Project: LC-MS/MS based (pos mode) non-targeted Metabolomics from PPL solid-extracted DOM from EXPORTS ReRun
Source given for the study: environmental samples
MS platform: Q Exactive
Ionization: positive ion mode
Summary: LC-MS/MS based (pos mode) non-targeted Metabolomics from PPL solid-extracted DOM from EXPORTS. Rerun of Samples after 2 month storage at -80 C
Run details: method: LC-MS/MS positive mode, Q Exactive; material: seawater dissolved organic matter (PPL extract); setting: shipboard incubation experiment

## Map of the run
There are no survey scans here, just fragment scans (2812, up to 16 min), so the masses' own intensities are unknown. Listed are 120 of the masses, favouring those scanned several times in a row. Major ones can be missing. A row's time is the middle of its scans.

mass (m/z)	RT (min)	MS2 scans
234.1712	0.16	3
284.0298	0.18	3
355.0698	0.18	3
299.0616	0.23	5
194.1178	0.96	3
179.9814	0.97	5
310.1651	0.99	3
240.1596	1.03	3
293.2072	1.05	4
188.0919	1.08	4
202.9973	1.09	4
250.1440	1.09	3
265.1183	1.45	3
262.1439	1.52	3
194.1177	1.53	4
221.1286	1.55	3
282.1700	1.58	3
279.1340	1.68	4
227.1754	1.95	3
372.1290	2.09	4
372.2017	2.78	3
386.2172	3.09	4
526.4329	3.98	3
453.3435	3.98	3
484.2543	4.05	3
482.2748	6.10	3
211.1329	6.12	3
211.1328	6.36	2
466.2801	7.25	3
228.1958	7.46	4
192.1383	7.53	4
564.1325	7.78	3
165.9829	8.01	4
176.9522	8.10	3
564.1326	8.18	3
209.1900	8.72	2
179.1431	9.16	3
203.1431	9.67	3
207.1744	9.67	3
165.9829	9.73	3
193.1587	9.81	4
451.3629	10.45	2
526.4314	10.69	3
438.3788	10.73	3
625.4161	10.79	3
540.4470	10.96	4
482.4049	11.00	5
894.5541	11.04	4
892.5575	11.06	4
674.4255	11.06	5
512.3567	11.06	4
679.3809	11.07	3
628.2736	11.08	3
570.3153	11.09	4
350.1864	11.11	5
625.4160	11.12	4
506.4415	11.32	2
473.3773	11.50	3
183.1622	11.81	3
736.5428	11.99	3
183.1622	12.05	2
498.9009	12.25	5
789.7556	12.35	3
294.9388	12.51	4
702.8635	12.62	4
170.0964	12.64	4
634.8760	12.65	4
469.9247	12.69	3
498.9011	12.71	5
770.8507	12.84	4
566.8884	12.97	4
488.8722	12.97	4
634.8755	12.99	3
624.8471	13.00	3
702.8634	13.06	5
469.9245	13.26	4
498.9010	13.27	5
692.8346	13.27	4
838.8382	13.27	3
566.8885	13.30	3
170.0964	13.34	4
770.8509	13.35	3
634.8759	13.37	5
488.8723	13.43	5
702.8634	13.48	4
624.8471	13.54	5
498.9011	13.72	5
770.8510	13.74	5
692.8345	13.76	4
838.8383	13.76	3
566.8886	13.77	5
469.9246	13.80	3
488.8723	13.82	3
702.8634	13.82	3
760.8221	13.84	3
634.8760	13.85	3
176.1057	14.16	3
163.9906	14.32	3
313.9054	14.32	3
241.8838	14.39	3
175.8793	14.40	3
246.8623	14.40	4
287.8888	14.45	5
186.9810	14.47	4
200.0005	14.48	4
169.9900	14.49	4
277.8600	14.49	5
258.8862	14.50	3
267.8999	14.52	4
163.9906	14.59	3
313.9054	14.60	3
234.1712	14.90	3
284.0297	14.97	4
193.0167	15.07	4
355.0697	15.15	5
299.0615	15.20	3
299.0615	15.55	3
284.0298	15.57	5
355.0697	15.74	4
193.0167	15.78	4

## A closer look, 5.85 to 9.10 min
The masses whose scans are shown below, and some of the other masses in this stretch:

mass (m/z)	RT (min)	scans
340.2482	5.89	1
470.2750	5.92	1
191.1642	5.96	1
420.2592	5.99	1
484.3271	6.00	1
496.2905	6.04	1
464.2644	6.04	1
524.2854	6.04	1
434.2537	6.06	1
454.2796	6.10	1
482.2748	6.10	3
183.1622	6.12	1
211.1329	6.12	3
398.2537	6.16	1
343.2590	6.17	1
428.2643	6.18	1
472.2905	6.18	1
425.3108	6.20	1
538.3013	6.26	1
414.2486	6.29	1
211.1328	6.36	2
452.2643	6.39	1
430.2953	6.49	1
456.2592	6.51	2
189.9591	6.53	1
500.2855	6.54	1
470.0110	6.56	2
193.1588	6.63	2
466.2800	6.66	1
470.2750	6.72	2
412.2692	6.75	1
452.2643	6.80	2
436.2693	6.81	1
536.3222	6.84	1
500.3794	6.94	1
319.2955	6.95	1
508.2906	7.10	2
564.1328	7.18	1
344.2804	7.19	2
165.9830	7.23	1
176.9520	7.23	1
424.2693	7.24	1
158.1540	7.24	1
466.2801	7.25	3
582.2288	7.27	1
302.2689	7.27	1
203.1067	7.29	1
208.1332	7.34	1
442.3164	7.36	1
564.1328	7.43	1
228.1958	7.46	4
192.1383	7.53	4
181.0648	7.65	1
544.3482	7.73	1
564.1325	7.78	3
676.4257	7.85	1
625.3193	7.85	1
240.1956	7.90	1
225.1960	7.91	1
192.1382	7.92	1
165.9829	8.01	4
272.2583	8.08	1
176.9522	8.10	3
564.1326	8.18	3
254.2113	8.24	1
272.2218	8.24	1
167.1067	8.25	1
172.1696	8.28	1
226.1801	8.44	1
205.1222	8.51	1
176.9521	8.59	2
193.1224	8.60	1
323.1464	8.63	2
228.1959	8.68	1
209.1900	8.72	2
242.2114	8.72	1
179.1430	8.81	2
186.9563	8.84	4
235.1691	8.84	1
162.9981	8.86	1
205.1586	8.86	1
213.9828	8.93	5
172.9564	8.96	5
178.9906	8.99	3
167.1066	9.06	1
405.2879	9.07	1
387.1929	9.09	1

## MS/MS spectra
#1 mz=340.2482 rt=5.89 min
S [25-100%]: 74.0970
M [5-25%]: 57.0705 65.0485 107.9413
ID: The ion is C19H34NO4+.
Assigned peaks:
57.0705 C4H9+
74.0970 C4H12N+

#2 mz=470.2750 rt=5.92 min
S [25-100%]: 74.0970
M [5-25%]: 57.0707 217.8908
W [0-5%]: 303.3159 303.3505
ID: Tentative formulas, best first: C24H40NO8+ 0.24. Low-mass fragments fit 74.0970 C4H12N+.

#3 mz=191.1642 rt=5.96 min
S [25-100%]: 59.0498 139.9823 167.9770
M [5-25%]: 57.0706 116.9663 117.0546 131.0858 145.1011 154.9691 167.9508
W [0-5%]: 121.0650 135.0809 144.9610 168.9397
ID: C10H23O3+; most likely C10H22O3 as [M+H]+. No structure assigned.
Assigned peaks:
57.0706 C4H9+
59.0498 C3H7O+

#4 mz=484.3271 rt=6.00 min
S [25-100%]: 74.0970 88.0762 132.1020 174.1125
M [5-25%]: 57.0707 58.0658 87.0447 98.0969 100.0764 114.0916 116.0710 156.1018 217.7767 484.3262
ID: Best ion formula, uncertain: C26H46NO7+. Class: Organooxygen compounds.
Assigned peaks:
57.0707 C4H9+
58.0658 C3H8N+
74.0970 C4H12N+
87.0447 C4H7O2+
88.0762 C4H10NO+
98.0969 C6H12N+
100.0764 C5H10NO+
114.0916 C6H12NO+
116.0710 C5H10NO2+
132.1020 C6H14NO2+
156.1018 C8H14NO2+
174.1125 C8H16NO3+
484.3262 precursor

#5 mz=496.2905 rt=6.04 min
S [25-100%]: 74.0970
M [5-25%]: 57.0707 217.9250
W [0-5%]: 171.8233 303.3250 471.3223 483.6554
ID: Tentative formulas, best first: C26H42NO8+ 0.21. Low-mass fragments fit 74.0970 C4H12N+.

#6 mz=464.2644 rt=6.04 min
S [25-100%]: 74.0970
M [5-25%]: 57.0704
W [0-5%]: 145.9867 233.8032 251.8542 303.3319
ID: Tentative formulas, best first: C25H38NO7+ 0.65. Low-mass fragments fit 74.0970 C4H12N+, 57.0704 C4H9+.

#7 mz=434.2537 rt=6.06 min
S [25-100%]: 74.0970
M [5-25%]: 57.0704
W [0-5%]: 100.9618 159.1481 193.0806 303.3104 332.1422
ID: Tentative formulas, best first: C24H36NO6+ 0.62. Low-mass fragments fit 74.0970 C4H12N+, 57.0704 C4H9+.

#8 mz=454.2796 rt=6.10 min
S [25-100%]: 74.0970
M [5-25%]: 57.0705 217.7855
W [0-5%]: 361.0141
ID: Best ion formula, uncertain: C24H40NO7+. This ion alone may not settle the call.
Assigned peaks:
57.0705 C4H9+
74.0970 C4H12N+

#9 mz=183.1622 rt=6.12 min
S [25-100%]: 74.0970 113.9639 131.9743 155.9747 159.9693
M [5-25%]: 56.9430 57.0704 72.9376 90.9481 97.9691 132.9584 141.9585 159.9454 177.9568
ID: Low-mass fragments fit 74.0970 C4H12N+.

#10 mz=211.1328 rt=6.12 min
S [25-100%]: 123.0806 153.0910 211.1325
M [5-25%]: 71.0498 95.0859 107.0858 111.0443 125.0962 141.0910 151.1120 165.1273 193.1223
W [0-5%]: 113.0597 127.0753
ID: The ion is C12H19O3+.
Assigned peaks:
71.0498 C4H7O+
95.0859 C7H11+
107.0858 C8H11+
111.0443 C6H7O2+
113.0597 C6H9O2+ (C6H10O lost)
123.0806 C8H11O+ (C4H8O2 lost)
125.0962 C8H13O+ (C4H6O2 lost)
127.0753 C7H11O2+ (C5H8O lost)
141.0910 C8H13O2+ (C4H6O lost)
151.1120 C10H15O+ (C2H4O2 lost)
153.0910 C9H13O2+ (C3H6O lost)
165.1273 C11H17O+ (CH2O2 lost)
193.1223 C12H17O2+ (H2O lost)
211.1325 precursor

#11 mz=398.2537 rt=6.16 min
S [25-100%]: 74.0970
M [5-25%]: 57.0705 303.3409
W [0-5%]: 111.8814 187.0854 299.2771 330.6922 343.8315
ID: Best ion formula, uncertain: C21H36NO6+.
Assigned peaks:
57.0705 C4H9+
74.0970 C4H12N+

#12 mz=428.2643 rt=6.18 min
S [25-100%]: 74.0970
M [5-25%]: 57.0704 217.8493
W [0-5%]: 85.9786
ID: The ion is C22H38NO7+.
Assigned peaks:
57.0704 C4H9+
74.0970 C4H12N+

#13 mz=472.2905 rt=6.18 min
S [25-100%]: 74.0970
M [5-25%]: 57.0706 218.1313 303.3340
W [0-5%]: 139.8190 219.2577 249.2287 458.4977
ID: Best ion formula, uncertain: C24H42NO8+. A better scan would help confirm this.
Assigned peaks:
57.0706 C4H9+
74.0970 C4H12N+
218.1313 C14H18O2+•

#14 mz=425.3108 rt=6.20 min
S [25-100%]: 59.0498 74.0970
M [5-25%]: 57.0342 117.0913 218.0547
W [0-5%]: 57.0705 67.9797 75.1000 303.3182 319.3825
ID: Tentatively CC(O)COCC(C)OCC(C)OCC(C)OCC(C)OCC(C)OCC(C)O or a related isomer (C21H44O8, [M+H]+). Class: Organooxygen compounds.
Assigned peaks:
57.0342 C3H5O+
59.0498 C3H7O+
117.0913 C6H13O2+

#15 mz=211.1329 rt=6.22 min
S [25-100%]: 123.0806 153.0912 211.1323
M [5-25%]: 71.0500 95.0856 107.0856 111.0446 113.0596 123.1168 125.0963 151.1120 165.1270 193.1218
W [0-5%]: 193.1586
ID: The ion is C12H19O3+.
Assigned peaks:
71.0500 C4H7O+
95.0856 C7H11+
107.0856 C8H11+
111.0446 C6H7O2+
113.0596 C6H9O2+ (C6H10O lost)
123.0806 C8H11O+ (C4H8O2 lost)
123.1168 C9H15+ (C3H4O3 lost)
125.0963 C8H13O+ (C4H6O2 lost)
151.1120 C10H15O+ (C2H4O2 lost)
153.0912 C9H13O2+ (C3H6O lost)
165.1270 C11H17O+ (CH2O2 lost)
193.1218 C12H17O2+ (H2O lost)
211.1323 precursor

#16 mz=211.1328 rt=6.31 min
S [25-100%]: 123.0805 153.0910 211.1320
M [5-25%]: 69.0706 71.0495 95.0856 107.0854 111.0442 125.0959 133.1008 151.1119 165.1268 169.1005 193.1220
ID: The ion is C12H19O3+.
Assigned peaks:
69.0706 C5H9+
71.0495 C4H7O+
95.0856 C7H11+
107.0854 C8H11+
111.0442 C6H7O2+
123.0805 C8H11O+ (C4H8O2 lost)
125.0959 C8H13O+ (C4H6O2 lost)
133.1008 C10H13+ (C2H6O3 lost)
151.1119 C10H15O+ (C2H4O2 lost)
153.0910 C9H13O2+ (C3H6O lost)
165.1268 C11H17O+ (CH2O2 lost)
193.1220 C12H17O2+ (H2O lost)
211.1320 precursor

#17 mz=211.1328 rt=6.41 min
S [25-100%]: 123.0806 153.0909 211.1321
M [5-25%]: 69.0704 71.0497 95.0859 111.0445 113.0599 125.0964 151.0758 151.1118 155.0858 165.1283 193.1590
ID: The ion is C12H19O3+.
Assigned peaks:
69.0704 C5H9+
71.0497 C4H7O+
95.0859 C7H11+
111.0445 C6H7O2+
113.0599 C6H9O2+ (C6H10O lost)
123.0806 C8H11O+ (C4H8O2 lost)
125.0964 C8H13O+ (C4H6O2 lost)
151.0758 C9H11O2+ (C3H8O lost)
151.1118 C10H15O+ (C2H4O2 lost)
153.0909 C9H13O2+ (C3H6O lost)
165.1283 C11H17O+ (CH2O2 lost)
211.1321 precursor

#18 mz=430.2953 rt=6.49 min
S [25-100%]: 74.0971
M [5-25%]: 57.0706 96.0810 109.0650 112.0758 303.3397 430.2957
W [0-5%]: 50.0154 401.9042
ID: The ion is C26H40NO4+.
Assigned peaks:
57.0706 C4H9+
74.0971 C4H12N+
96.0810 C6H10N+
109.0650 C7H9O+
112.0758 C6H10NO+
430.2957 precursor

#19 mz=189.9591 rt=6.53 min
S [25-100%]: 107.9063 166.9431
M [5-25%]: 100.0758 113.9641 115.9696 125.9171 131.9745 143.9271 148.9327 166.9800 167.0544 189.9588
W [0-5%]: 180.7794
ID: Likely inorganic or metal-containing ion.

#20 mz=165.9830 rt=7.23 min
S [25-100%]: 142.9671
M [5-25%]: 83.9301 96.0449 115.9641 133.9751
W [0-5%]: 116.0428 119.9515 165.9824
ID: Likely inorganic or metal-containing ion.

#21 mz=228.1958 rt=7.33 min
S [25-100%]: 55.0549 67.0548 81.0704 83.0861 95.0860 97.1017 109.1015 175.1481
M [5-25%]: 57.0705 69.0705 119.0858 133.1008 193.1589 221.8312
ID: The ion is C13H26NO2+.
Assigned peaks:
55.0549 C4H7+
57.0705 C4H9+
67.0548 C5H7+
69.0705 C5H9+
81.0704 C6H9+
83.0861 C6H11+
95.0860 C7H11+
97.1017 C7H13+
109.1015 C8H13+
119.0858 C9H11+
133.1008 C10H13+
175.1481 C13H19+ (2 H2O + NH3 lost)
193.1589 C13H21O+ (H2O + NH3 lost)

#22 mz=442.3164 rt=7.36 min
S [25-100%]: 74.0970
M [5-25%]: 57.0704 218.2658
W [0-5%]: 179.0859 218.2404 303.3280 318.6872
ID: Best ion formula, uncertain: C24H44NO6+.
Assigned peaks:
57.0704 C4H9+
74.0970 C4H12N+

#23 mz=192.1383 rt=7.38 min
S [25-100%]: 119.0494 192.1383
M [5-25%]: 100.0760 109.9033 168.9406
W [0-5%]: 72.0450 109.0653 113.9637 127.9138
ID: The ion is C12H18NO+. Class: Benzene and substituted derivatives.
Assigned peaks:
100.0760 C5H10NO+ (C7H8 lost)
119.0494 C8H7O+ (C4H11N lost)
192.1383 precursor

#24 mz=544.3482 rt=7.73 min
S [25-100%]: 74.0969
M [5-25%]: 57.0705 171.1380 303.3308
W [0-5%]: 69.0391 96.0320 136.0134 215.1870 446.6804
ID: Low-mass fragments fit 171.1380 C10H19O2+, 74.0969 C4H12N+.

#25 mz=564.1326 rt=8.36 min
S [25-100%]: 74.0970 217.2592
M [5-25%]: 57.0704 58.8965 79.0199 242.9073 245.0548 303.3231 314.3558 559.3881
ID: Low-mass fragments fit 74.0970 C4H12N+, 57.0704 C4H9+.

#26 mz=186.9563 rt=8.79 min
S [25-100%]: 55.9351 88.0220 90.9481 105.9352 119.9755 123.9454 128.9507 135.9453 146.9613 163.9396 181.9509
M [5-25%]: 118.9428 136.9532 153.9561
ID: Likely inorganic or metal-containing ion.

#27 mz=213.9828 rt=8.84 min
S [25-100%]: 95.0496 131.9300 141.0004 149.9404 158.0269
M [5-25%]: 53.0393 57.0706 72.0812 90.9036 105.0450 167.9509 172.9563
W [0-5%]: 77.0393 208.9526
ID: Likely inorganic or metal-containing ion. A better scan would help confirm this.

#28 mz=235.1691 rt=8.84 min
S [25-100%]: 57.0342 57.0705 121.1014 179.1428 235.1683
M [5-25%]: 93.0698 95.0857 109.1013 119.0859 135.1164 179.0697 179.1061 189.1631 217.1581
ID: C15H23O2+; most likely C15H22O2 as [M+H]+. No structure assigned.
Assigned peaks:
57.0342 C3H5O+
57.0705 C4H9+
93.0698 C7H9+
95.0857 C7H11+
109.1013 C8H13+
119.0859 C9H11+
121.1014 C9H13+
135.1164 C10H15+
179.1061 C11H15O2+ (C4H8 lost)
179.1428 C12H19O+ (C3H4O lost)
235.1683 precursor

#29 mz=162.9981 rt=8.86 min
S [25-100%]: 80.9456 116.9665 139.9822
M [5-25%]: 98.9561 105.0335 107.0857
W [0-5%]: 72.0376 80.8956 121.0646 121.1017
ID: Likely inorganic or metal-containing ion.

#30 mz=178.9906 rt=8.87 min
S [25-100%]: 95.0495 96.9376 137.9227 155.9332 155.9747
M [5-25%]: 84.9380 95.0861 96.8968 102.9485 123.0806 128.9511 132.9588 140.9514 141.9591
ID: Likely inorganic or metal-containing ion.

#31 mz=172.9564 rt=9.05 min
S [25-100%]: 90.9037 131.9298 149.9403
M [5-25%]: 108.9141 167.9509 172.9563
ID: Likely inorganic or metal-containing ion.

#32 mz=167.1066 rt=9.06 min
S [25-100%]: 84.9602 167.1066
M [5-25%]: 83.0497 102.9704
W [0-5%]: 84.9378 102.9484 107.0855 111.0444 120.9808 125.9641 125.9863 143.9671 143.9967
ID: Best ion formula, uncertain: C10H15O2+. Some main peaks are unassigned, so the spectrum may be mixed.

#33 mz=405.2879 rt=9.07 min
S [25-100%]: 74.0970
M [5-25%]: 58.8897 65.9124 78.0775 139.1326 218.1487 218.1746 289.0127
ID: Best ion formula, uncertain: C22H42KN2O2+. This ion alone may not settle the call.
Assigned peaks:
74.0970 C4H12N+

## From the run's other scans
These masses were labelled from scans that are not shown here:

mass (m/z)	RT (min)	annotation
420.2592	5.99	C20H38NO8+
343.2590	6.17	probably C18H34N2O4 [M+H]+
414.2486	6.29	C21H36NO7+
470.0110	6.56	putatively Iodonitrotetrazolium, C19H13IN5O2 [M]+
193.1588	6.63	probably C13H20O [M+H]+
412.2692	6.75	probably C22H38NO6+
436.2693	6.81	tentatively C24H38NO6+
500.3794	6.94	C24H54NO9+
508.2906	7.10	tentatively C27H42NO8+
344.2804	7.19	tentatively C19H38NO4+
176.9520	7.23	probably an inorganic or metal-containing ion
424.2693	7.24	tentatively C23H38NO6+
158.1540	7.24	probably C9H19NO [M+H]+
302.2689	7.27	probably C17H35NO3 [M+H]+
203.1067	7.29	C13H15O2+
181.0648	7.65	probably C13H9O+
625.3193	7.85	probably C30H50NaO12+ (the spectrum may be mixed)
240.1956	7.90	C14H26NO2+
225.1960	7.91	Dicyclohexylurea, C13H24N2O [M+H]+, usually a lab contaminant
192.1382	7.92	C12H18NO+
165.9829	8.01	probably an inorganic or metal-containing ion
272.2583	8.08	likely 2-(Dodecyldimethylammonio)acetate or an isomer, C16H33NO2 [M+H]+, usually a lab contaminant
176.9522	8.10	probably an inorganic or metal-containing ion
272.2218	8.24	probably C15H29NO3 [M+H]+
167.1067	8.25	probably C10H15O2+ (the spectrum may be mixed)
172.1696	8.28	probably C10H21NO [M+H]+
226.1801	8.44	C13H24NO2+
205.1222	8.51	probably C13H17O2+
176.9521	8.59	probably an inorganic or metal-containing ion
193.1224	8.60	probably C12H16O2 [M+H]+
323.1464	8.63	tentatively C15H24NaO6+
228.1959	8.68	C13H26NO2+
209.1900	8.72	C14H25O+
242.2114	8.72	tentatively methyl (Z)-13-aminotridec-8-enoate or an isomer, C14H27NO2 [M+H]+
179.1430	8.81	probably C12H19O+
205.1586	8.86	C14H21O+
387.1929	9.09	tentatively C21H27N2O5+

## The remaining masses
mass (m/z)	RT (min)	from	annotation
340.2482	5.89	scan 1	C19H34NO4+
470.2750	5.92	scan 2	not assigned
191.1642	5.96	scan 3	probably C10H22O3 [M+H]+
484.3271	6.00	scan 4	tentatively C26H46NO7+
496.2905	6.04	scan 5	not assigned
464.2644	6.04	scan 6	not assigned
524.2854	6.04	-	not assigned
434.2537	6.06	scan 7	not assigned
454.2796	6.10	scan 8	tentatively C24H40NO7+
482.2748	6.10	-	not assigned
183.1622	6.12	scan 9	not assigned
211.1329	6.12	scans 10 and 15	C12H19O3+
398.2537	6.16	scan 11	tentatively C21H36NO6+
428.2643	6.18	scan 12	C22H38NO7+
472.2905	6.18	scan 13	tentatively C24H42NO8+
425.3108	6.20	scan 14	tentatively CC(O)COCC(C)OCC(C)OCC(C)OCC(C)OCC(C)OCC(C)O or an isomer, C21H44O8 [M+H]+, usually a lab contaminant
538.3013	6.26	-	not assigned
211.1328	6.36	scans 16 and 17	C12H19O3+
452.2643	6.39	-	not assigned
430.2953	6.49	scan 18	C26H40NO4+
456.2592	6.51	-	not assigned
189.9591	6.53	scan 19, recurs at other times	probably an inorganic or metal-containing ion (perhaps background, or a peak's tail)
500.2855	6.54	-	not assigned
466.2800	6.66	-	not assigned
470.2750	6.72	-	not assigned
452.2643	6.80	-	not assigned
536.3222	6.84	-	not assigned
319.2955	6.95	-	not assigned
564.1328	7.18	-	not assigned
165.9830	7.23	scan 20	probably an inorganic or metal-containing ion
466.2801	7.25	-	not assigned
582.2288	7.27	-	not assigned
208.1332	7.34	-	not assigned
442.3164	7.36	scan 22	tentatively C24H44NO6+
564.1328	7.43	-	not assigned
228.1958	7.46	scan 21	C13H26NO2+
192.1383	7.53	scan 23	C12H18NO+
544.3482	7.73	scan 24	not assigned
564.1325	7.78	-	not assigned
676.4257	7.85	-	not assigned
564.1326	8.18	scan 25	not assigned
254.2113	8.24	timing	probably [M+H-H2O]+ of the molecule that gives 272.2218 (C15H29NO3)
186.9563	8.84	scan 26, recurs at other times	probably an inorganic or metal-containing ion (perhaps background, or a peak's tail)
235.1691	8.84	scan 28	probably C15H22O2 [M+H]+
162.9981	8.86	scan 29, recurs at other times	probably an inorganic or metal-containing ion (perhaps background, or a peak's tail)
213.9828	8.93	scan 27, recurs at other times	probably an inorganic or metal-containing ion (perhaps background, or a peak's tail)
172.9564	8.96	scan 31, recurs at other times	probably an inorganic or metal-containing ion (perhaps background, or a peak's tail)
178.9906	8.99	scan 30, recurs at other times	probably an inorganic or metal-containing ion (perhaps background, or a peak's tail)
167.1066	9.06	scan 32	tentatively C10H15O2+ (the spectrum may be mixed)
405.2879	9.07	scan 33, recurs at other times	tentatively C22H42KN2O2+ (perhaps background, or a peak's tail)

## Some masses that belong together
- At 8.24 min, 2 masses probably come from one molecule, C15H29NO3: 272.2218 [M+H]+ and 254.2113 [M+H-H2O]+.